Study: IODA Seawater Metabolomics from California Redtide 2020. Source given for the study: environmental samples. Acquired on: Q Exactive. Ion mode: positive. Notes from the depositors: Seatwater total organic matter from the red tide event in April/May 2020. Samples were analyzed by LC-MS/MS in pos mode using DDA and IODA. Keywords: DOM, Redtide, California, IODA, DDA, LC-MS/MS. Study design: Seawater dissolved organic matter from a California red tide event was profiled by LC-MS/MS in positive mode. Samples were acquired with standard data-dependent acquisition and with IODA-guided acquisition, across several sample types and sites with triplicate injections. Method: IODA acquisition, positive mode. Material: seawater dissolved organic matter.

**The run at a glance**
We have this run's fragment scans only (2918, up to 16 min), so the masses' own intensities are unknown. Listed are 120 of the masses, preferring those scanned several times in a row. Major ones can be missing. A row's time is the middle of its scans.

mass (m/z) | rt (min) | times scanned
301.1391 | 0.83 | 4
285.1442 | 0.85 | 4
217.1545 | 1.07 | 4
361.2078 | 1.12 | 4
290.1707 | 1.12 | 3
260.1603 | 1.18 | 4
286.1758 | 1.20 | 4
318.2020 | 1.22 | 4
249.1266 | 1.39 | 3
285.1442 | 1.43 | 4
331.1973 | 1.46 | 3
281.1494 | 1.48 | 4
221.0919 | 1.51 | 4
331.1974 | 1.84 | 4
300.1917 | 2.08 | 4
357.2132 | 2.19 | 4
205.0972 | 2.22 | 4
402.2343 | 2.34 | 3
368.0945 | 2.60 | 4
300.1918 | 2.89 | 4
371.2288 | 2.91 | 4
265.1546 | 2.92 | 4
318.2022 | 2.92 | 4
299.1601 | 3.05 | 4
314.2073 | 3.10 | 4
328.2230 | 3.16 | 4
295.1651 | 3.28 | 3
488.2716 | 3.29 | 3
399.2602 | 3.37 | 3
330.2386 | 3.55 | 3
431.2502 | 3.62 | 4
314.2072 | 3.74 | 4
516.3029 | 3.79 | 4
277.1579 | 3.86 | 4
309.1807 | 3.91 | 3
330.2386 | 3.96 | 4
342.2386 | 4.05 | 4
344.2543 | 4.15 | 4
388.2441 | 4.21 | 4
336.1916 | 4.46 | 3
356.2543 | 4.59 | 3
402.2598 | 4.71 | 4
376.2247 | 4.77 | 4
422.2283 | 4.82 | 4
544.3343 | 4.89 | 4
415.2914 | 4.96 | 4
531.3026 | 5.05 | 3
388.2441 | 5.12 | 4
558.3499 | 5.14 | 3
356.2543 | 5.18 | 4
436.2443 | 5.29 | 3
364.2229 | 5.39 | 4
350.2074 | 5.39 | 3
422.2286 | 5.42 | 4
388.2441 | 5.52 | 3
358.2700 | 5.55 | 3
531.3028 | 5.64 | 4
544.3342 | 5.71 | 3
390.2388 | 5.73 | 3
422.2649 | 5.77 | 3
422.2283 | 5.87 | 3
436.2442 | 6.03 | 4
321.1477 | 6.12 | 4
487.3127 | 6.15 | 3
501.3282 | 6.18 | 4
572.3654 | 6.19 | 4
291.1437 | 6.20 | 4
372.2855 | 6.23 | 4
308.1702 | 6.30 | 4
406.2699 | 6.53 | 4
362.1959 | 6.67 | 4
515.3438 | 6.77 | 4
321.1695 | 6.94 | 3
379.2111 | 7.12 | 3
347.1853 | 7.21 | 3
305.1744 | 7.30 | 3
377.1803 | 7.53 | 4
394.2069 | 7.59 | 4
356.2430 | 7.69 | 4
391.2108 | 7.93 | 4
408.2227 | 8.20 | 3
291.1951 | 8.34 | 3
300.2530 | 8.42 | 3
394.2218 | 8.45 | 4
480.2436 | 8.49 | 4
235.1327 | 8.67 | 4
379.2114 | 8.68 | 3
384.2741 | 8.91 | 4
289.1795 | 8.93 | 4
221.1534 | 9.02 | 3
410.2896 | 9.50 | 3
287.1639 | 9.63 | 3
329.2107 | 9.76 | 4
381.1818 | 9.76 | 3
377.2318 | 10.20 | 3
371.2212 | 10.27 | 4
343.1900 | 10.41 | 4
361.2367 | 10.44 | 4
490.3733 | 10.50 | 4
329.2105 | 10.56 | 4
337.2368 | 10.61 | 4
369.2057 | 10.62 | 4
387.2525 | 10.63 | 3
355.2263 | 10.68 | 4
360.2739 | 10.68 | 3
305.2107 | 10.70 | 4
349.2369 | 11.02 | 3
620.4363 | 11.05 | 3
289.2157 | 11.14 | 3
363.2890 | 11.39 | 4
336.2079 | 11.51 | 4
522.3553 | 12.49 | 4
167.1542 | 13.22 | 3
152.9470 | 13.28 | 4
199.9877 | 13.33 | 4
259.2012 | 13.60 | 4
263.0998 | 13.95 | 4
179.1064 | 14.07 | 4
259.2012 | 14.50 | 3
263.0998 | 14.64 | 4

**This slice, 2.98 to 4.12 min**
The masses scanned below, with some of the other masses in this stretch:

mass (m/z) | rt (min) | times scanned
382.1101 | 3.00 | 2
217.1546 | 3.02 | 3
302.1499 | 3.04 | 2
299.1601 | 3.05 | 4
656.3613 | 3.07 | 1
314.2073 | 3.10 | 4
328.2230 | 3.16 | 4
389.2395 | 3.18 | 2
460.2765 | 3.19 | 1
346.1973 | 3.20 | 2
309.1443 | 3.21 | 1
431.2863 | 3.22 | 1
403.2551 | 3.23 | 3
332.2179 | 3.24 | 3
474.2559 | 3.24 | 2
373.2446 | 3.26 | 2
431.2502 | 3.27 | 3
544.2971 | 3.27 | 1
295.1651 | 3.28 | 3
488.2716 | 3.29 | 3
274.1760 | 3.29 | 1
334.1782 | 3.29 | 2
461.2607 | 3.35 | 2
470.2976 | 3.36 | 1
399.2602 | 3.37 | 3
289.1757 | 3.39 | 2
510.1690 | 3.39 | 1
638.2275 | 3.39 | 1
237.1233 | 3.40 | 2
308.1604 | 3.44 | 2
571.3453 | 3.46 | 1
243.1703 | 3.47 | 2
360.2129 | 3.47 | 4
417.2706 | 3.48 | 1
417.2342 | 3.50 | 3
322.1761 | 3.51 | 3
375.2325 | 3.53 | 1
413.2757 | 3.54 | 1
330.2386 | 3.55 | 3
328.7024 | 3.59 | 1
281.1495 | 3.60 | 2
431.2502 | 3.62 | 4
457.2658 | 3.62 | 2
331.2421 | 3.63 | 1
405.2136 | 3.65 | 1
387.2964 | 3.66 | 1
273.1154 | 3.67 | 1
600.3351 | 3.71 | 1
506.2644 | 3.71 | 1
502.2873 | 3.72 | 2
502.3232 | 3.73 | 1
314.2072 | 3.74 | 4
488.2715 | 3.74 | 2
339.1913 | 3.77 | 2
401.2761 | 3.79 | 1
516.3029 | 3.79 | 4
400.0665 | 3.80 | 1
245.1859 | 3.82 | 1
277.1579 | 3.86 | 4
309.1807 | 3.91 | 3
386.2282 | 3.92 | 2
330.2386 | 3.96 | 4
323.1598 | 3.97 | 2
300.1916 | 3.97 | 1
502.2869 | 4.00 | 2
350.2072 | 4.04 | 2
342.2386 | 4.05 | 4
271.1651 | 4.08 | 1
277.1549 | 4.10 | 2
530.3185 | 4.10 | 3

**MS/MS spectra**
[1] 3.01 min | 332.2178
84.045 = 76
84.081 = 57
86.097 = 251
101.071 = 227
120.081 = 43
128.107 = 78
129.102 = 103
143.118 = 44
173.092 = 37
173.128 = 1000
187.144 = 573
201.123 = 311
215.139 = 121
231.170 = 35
Ion C15H30N3O5+, likely [M+H]+ of C15H29N3O5; structure open.
Candidates for C15H29N3O5 [M+H]+, with the chance of each:
- Thr-Val-Leu, CC(C)CC(NC(=O)C(NC(=O)C(N)C(C)O)C(C)C)C(=O)O, p=20%
- Thr-Val-Ile, CCC(C)C(NC(=O)C(NC(=O)C(N)C(C)O)C(C)C)C(=O)O, p=14%
- other, p=66%
Fragment ions:
- 84.045 C4H6NO+
- 84.081 C5H10N+
- 86.097 C5H12N+
- 101.071 C4H9N2O+
- 120.081 C8H10N+
- 128.107 C7H14NO+
- 129.102 C6H13N2O+
- 143.118 C7H15N2O+
- 173.128 C8H17N2O2+
- 187.144 C9H19N2O2+
- 201.123 C9H17N2O3+
- 215.139 C10H19N2O3+

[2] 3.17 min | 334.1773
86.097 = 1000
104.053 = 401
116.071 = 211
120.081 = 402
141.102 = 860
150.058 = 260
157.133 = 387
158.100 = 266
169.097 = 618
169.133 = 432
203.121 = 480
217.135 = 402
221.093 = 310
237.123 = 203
Small ions: 169.133 C9H17N2O+, 169.097 C8H13N2O2+, 157.133 C8H17N2O+, 141.102 C7H13N2O+, 120.081 C8H10N+, 116.071 C5H10NO2+, 86.097 C5H12N+.

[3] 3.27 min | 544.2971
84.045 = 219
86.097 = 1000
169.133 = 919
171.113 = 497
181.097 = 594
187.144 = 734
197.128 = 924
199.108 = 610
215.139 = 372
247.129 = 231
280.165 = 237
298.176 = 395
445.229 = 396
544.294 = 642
Small ions: 171.113 C8H15N2O2+, 169.133 C9H17N2O+, 86.097 C5H12N+, 84.045 C4H6NO+. Ranked ion formulas (unconfirmed): C24H42N5O9+ 0.15.

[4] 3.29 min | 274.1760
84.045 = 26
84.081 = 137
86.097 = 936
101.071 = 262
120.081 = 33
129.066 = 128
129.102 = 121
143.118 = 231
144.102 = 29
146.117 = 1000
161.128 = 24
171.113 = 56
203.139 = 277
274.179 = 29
Ion C12H24N3O4+, likely [M+H]+ of C12H23N3O4; structure open.
Fragment ions:
- 84.081 C5H10N+
- 86.097 C5H12N+
- 101.071 C4H9N2O+
- 129.066 C5H9N2O2+
- 129.102 C6H13N2O+
- 143.118 C7H15N2O+
- 146.117 C7H16NO2+
- 171.113 C8H15N2O2+
- 203.139 C9H19N2O3+
- 274.179 C12H24N3O4+ (precursor)

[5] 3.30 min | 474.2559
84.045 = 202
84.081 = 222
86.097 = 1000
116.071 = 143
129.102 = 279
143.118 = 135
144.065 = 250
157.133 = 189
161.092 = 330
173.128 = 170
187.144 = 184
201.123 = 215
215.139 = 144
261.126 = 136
Ion C20H36N5O8+, likely [M+H]+ of C20H35N5O8; structure open. A better scan would help confirm this.
Fragment ions:
- 84.045 C4H6NO+
- 84.081 C5H10N+
- 86.097 C5H12N+
- 116.071 C5H10NO2+
- 129.102 C6H13N2O+
- 143.118 C7H15N2O+
- 144.065 C6H10NO3+
- 157.133 C8H17N2O+
- 161.092 C6H13N2O3+
- 173.128 C8H17N2O2+
- 187.144 C9H19N2O2+
- 201.123 C9H17N2O3+
- 215.139 C10H19N2O3+

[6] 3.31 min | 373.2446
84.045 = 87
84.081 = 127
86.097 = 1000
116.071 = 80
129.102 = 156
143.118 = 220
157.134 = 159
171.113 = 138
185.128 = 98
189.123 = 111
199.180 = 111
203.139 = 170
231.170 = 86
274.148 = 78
Ion C17H33N4O5+, likely [M+H]+ of C17H32N4O5; structure open.
Fragment ions:
- 84.045 C4H6NO+
- 84.081 C5H10N+
- 86.097 C5H12N+
- 116.071 C5H10NO2+
- 129.102 C6H13N2O+
- 143.118 C7H15N2O+
- 157.134 C8H17N2O+
- 171.113 C8H15N2O2+
- 185.128 C9H17N2O2+
- 189.123 C8H17N2O3+
- 199.180 C11H23N2O+
- 203.139 C9H19N2O3+
- 231.170 C11H23N2O3+

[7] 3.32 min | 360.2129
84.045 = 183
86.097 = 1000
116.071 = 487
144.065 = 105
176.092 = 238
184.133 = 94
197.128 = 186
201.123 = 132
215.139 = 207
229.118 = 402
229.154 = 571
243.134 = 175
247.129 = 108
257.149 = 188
Ion C16H30N3O6+, likely [M+H]+ of C16H29N3O6; structure open.
Fragment ions:
- 84.045 C4H6NO+
- 86.097 C5H12N+
- 116.071 C5H10NO2+
- 144.065 C6H10NO3+
- 176.092 C7H14NO4+
- 184.133 C10H18NO2+
- 197.128 C10H17N2O2+
- 201.123 C9H17N2O3+
- 215.139 C10H19N2O3+
- 229.118 C10H17N2O4+
- 229.154 C11H21N2O3+
- 243.134 C11H19N2O4+
- 247.129 C10H19N2O5+
- 257.149 C12H21N2O4+

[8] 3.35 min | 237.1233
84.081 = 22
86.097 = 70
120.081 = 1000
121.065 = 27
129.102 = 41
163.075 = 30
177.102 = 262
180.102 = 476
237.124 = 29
Likely methyl (2S)-2-[(2-aminoacetyl)amino]-3-phenylpropanoate, COC(=O)C(Cc1ccccc1)NC(=O)CN or a close isomer (C12H16N2O3, [M+H]+). Class: Carboxylic acids and derivatives.
Fragment ions:
- 86.097 C5H12N+
- 120.081 C8H10N+
- 129.102 C6H13N2O+
- 177.102 C10H13N2O+
- 180.102 C10H14NO2+
- 237.124 C12H17N2O3+ (precursor)

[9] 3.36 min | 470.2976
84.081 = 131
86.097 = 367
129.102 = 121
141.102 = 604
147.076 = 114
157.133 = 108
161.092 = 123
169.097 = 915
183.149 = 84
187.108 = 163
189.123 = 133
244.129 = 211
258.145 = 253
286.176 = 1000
Ion C22H40N5O6+, likely [M+H]+ of C22H39N5O6; structure open.
Fragment ions:
- 84.081 C5H10N+
- 86.097 C5H12N+
- 129.102 C6H13N2O+
- 141.102 C7H13N2O+
- 147.076 C5H11N2O3+
- 157.133 C8H17N2O+
- 161.092 C6H13N2O3+
- 169.097 C8H13N2O2+
- 183.149 C10H19N2O+
- 187.108 C8H15N2O3+
- 189.123 C8H17N2O3+
- 244.129 C10H18N3O4+
- 258.145 C11H20N3O4+
- 286.176 C13H24N3O4+

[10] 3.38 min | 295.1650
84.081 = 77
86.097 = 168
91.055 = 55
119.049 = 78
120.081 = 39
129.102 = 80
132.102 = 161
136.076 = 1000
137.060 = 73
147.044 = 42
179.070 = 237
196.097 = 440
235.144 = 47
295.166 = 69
Ion C15H23N2O4+, likely [M+H]+ of C15H22N2O4; structure open. Class: Carboxylic acids and derivatives.
Candidates for C15H22N2O4 [M+H]+, with the chance of each:
- COC(=O)C(Cc1ccc(O)cc1)NC(=O)C(N)C(C)C, p=18%
- other, p=82%
Fragment ions:
- 84.081 C5H10N+
- 86.097 C5H12N+
- 91.055 C7H7+
- 119.049 C8H7O+
- 129.102 C6H13N2O+
- 132.102 C6H14NO2+
- 136.076 C8H10NO+
- 137.060 C8H9O2+
- 147.044 C9H7O2+
- 179.070 C10H11O3+
- 196.097 C10H14NO3+
- 235.144 C13H19N2O2+
- 295.166 C15H23N2O4+ (precursor)

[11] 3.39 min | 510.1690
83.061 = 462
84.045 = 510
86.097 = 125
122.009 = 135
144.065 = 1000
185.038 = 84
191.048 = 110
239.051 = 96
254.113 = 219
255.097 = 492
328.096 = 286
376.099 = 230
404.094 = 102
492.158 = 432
Small ions: 144.065 C6H10NO3+, 86.097 C5H12N+, 84.045 C4H6NO+, 83.061 C4H7N2+. Ranked ion formulas (unconfirmed): C18H32N5O8S2+ 0.08.

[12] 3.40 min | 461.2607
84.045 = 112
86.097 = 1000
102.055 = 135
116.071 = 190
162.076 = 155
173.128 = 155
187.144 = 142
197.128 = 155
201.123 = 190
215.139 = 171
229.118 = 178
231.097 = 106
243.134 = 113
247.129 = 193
Best ion formula, uncertain: C20H37N4O8+.
Fragment ions:
- 84.045 C4H6NO+
- 86.097 C5H12N+
- 102.055 C4H8NO2+
- 116.071 C5H10NO2+
- 162.076 C6H12NO4+
- 173.128 C8H17N2O2+
- 187.144 C9H19N2O2+
- 197.128 C10H17N2O2+
- 201.123 C9H17N2O3+
- 215.139 C10H19N2O3+
- 229.118 C10H17N2O4+
- 231.097 C9H15N2O5+
- 243.134 C11H19N2O4+
- 247.129 C10H19N2O5+

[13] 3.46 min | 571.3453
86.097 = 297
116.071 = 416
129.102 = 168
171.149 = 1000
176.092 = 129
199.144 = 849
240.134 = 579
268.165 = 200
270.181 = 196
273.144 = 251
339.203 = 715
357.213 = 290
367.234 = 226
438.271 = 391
Ion C26H47N6O8+, likely [M+H]+ of C26H46N6O8; structure open.
Fragment ions:
- 86.097 C5H12N+
- 116.071 C5H10NO2+
- 129.102 C6H13N2O+
- 171.149 C9H19N2O+
- 176.092 C7H14NO4+
- 199.144 C10H19N2O2+
- 240.134 C11H18N3O3+
- 268.165 C13H22N3O3+
- 270.181 C13H24N3O3+
- 273.144 C12H21N2O5+
- 357.213 C16H29N4O5+
- 367.234 C18H31N4O4+
- 438.271 C21H36N5O5+

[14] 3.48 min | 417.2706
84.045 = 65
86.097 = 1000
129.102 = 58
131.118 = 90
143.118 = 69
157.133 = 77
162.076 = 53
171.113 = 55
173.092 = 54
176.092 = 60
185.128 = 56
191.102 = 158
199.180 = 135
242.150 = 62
Ion C19H37N4O6+, likely [M+H]+ of C19H36N4O6; structure open.
Fragment ions:
- 84.045 C4H6NO+
- 86.097 C5H12N+
- 129.102 C6H13N2O+
- 131.118 C6H15N2O+
- 143.118 C7H15N2O+
- 157.133 C8H17N2O+
- 162.076 C6H12NO4+
- 171.113 C8H15N2O2+
- 173.092 C7H13N2O3+
- 176.092 C7H14NO4+
- 185.128 C9H17N2O2+
- 191.102 C7H15N2O4+
- 199.180 C11H23N2O+
- 242.150 C11H20N3O3+

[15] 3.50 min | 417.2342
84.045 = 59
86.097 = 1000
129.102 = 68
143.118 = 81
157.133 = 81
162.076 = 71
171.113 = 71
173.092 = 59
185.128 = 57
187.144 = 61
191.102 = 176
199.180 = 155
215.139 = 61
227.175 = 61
Ion C18H33N4O7+, likely [M+H]+ of C18H32N4O7; structure open.
Fragment ions:
- 84.045 C4H6NO+
- 86.097 C5H12N+
- 129.102 C6H13N2O+
- 143.118 C7H15N2O+
- 157.133 C8H17N2O+
- 162.076 C6H12NO4+
- 171.113 C8H15N2O2+
- 173.092 C7H13N2O3+
- 185.128 C9H17N2O2+
- 187.144 C9H19N2O2+
- 191.102 C7H15N2O4+
- 199.180 C11H23N2O+
- 215.139 C10H19N2O3+
- 227.175 C12H23N2O2+

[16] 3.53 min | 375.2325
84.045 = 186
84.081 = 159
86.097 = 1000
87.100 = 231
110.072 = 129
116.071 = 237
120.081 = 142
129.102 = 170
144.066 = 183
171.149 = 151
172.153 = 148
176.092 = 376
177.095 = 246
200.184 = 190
Ion C17H32N3O6+, likely [M+H]+ of C17H31N3O6; structure open. The selected precursor is its M+1 isotope peak.

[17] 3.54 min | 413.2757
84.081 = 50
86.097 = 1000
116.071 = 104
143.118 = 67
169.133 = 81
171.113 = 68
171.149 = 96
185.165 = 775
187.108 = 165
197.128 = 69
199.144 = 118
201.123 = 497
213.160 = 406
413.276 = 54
Ion C20H37N4O5+, likely [M+H]+ of C20H36N4O5; structure open.
Fragment ions:
- 84.081 C5H10N+
- 86.097 C5H12N+
- 116.071 C5H10NO2+
- 143.118 C7H15N2O+
- 169.133 C9H17N2O+
- 171.113 C8H15N2O2+
- 171.149 C9H19N2O+
- 185.165 C10H21N2O+
- 187.108 C8H15N2O3+
- 197.128 C10H17N2O2+
- 199.144 C10H19N2O2+
- 201.123 C9H17N2O3+
- 213.160 C11H21N2O2+
- 413.276 C20H37N4O5+ (precursor)

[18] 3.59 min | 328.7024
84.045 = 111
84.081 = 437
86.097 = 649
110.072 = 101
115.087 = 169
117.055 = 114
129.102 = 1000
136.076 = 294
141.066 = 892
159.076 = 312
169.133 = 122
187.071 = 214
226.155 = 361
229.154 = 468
Small ions: 117.055 C5H9O3+, 115.087 C5H11N2O+, 110.072 C5H8N3+, 86.097 C5H12N+, 84.081 C5H10N+, 84.045 C4H6NO+.

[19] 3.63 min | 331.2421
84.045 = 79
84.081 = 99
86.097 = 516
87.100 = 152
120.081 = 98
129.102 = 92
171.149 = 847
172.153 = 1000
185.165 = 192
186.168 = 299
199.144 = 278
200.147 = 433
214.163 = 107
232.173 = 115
Small ions: 171.149 C9H19N2O+, 129.102 C6H13N2O+, 120.081 C8H10N+, 86.097 C5H12N+, 84.081 C5H10N+, 84.045 C4H6NO+.

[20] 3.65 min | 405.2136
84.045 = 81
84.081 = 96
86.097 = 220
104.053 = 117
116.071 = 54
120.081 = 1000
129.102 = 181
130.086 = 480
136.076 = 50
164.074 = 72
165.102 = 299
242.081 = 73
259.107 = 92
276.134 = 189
Small ions: 165.102 C9H13N2O+, 130.086 C6H12NO2+, 129.102 C6H13N2O+, 120.081 C8H10N+, 116.071 C5H10NO2+, 86.097 C5H12N+, 84.081 C5H10N+, 84.045 C4H6NO+.

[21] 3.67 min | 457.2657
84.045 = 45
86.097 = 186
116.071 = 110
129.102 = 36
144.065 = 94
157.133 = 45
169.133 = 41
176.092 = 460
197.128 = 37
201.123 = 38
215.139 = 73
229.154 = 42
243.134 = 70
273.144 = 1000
Best ion formula, uncertain: C21H37N4O7+. This ion alone may not settle the call.
Fragment ions:
- 84.045 C4H6NO+
- 86.097 C5H12N+
- 116.071 C5H10NO2+
- 144.065 C6H10NO3+
- 157.133 C8H17N2O+
- 169.133 C9H17N2O+
- 176.092 C7H14NO4+
- 215.139 C10H19N2O3+
- 229.154 C11H21N2O3+
- 243.134 C11H19N2O4+
- 273.144 C12H21N2O5+

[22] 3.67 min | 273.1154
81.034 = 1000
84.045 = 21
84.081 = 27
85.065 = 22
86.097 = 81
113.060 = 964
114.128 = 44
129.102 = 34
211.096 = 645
Small ions: 113.060 C6H9O2+, 81.034 C5H5O+. Ranked ion formulas (unconfirmed): C13H21O4S+ 0.41.

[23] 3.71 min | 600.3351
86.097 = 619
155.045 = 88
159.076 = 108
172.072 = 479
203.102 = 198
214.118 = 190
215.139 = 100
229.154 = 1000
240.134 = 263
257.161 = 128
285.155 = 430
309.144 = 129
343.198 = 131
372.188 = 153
Ion C26H46N7O9+, likely [M+H]+ of C26H45N7O9; structure open.
Fragment ions:
- 86.097 C5H12N+
- 155.045 C6H7N2O3+
- 159.076 C6H11N2O3+
- 172.072 C6H10N3O3+
- 203.102 C8H15N2O4+
- 214.118 C9H16N3O3+
- 215.139 C10H19N2O3+
- 229.154 C11H21N2O3+
- 240.134 C11H18N3O3+
- 257.161 C11H21N4O3+
- 309.144 C15H21N2O5+
- 372.188 C15H26N5O6+

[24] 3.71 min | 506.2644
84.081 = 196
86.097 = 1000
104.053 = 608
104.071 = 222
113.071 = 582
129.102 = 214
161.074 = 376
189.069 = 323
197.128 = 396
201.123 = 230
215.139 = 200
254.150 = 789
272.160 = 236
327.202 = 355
Small ions: 129.102 C6H13N2O+, 113.071 C5H9N2O+, 104.071 C4H10NO2+, 86.097 C5H12N+, 84.081 C5H10N+.

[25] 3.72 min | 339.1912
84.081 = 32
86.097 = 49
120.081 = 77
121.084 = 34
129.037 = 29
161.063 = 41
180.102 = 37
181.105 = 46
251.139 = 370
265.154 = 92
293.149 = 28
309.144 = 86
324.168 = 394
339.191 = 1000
Best ion formula, uncertain: C17H27N2O5+.
Fragment ions:
- 84.081 C5H10N+
- 86.097 C5H12N+
- 120.081 C8H10N+
- 180.102 C10H14NO2+
- 251.139 C13H19N2O3+
- 265.154 C14H21N2O3+
- 293.149 C15H21N2O4+
- 309.144 C15H21N2O5+
- 324.168 C16H24N2O5+•
- 339.191 C17H27N2O5+ (precursor)

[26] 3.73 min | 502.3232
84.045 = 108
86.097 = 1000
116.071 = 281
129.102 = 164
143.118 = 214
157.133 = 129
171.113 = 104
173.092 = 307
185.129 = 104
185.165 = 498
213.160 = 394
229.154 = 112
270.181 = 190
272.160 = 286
Ion C23H44N5O7+, likely [M+H]+ of C23H43N5O7; structure open.
Fragment ions:
- 84.045 C4H6NO+
- 86.097 C5H12N+
- 116.071 C5H10NO2+
- 129.102 C6H13N2O+
- 143.118 C7H15N2O+
- 157.133 C8H17N2O+
- 171.113 C8H15N2O2+
- 173.092 C7H13N2O3+
- 185.129 C9H17N2O2+
- 185.165 C10H21N2O+
- 213.160 C11H21N2O2+
- 229.154 C11H21N2O3+
- 270.181 C13H24N3O3+
- 272.160 C12H22N3O4+

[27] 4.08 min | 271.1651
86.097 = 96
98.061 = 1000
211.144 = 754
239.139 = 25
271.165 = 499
Best ion formula, uncertain: C13H23N2O4+. Class: Carboxylic acids and derivatives.
Fragment ions:
- 86.097 C5H12N+
- 98.061 C5H8NO+
- 211.144 C11H19N2O2+
- 271.165 C13H23N2O4+ (precursor)

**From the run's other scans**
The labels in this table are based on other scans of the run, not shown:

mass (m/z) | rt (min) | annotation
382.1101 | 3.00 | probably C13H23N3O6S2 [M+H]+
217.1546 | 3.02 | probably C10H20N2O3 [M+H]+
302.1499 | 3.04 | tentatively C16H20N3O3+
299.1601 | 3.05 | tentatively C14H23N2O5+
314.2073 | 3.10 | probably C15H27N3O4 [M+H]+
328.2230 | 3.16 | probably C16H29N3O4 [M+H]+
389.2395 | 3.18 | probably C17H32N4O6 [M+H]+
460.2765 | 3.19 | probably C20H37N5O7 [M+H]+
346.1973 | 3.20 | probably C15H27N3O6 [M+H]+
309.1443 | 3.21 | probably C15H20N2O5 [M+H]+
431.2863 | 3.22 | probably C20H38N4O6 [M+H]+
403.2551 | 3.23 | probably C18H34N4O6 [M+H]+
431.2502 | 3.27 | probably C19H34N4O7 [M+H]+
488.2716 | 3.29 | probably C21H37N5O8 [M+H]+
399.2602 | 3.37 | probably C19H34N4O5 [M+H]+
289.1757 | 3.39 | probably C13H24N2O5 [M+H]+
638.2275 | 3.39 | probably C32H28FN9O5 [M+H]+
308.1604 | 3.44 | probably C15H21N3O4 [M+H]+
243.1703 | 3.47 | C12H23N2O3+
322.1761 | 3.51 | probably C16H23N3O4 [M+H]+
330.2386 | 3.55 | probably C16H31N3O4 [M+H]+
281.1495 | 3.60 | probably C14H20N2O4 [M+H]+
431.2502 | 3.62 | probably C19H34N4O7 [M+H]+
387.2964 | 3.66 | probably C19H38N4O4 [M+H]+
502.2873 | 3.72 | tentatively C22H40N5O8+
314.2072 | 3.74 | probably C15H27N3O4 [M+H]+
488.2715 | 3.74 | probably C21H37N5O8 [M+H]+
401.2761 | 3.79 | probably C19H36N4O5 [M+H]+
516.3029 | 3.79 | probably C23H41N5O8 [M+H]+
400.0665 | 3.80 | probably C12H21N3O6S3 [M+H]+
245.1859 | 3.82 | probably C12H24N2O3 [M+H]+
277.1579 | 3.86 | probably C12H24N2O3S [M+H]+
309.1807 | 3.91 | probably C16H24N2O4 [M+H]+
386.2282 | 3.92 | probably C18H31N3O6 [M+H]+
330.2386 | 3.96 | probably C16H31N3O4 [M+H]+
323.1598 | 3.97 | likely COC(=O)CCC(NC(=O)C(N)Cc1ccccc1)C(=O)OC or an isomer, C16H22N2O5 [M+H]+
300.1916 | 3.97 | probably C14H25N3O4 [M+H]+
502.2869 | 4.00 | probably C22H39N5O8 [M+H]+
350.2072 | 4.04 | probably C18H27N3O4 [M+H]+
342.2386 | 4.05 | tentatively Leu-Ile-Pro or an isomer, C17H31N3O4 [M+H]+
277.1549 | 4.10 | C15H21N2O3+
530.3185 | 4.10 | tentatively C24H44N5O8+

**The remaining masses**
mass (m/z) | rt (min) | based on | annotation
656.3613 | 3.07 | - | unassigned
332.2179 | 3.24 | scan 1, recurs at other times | probably C15H29N3O5 [M+H]+ (perhaps background, or a peak's tail)
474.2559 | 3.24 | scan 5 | probably C20H35N5O8 [M+H]+
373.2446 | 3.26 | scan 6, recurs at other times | probably C17H32N4O5 [M+H]+ (perhaps background, or a peak's tail)
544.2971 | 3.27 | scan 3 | unassigned
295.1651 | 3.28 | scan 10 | probably C15H22N2O4 [M+H]+
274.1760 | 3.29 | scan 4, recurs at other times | probably C12H23N3O4 [M+H]+ (perhaps background, or a peak's tail)
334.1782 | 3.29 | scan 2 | unassigned
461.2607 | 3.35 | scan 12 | tentatively C20H37N4O8+
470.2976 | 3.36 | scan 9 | probably C22H39N5O6 [M+H]+
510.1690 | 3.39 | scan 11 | unassigned
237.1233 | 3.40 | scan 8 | likely methyl (2S)-2-[(2-aminoacetyl)amino]-3-phenylpropanoate or an isomer, C12H16N2O3 [M+H]+
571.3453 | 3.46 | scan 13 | probably C26H46N6O8 [M+H]+
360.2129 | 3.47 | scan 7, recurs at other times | probably C16H29N3O6 [M+H]+ (perhaps background, or a peak's tail)
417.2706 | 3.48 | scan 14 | probably C19H36N4O6 [M+H]+
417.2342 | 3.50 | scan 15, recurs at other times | probably C18H32N4O7 [M+H]+ (perhaps background, or a peak's tail)
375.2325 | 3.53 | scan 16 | perhaps an isotope peak of C17H32N3O6+
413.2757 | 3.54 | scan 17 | probably C20H36N4O5 [M+H]+
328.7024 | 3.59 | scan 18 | unassigned
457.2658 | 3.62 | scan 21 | tentatively C21H37N4O7+
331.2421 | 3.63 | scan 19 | unassigned
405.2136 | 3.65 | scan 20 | unassigned
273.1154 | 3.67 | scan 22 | unassigned
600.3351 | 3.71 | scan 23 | probably C26H45N7O9 [M+H]+
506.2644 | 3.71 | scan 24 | unassigned
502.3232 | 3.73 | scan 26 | probably C23H43N5O7 [M+H]+
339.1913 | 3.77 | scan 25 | tentatively C17H27N2O5+
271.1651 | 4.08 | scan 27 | tentatively C13H23N2O4+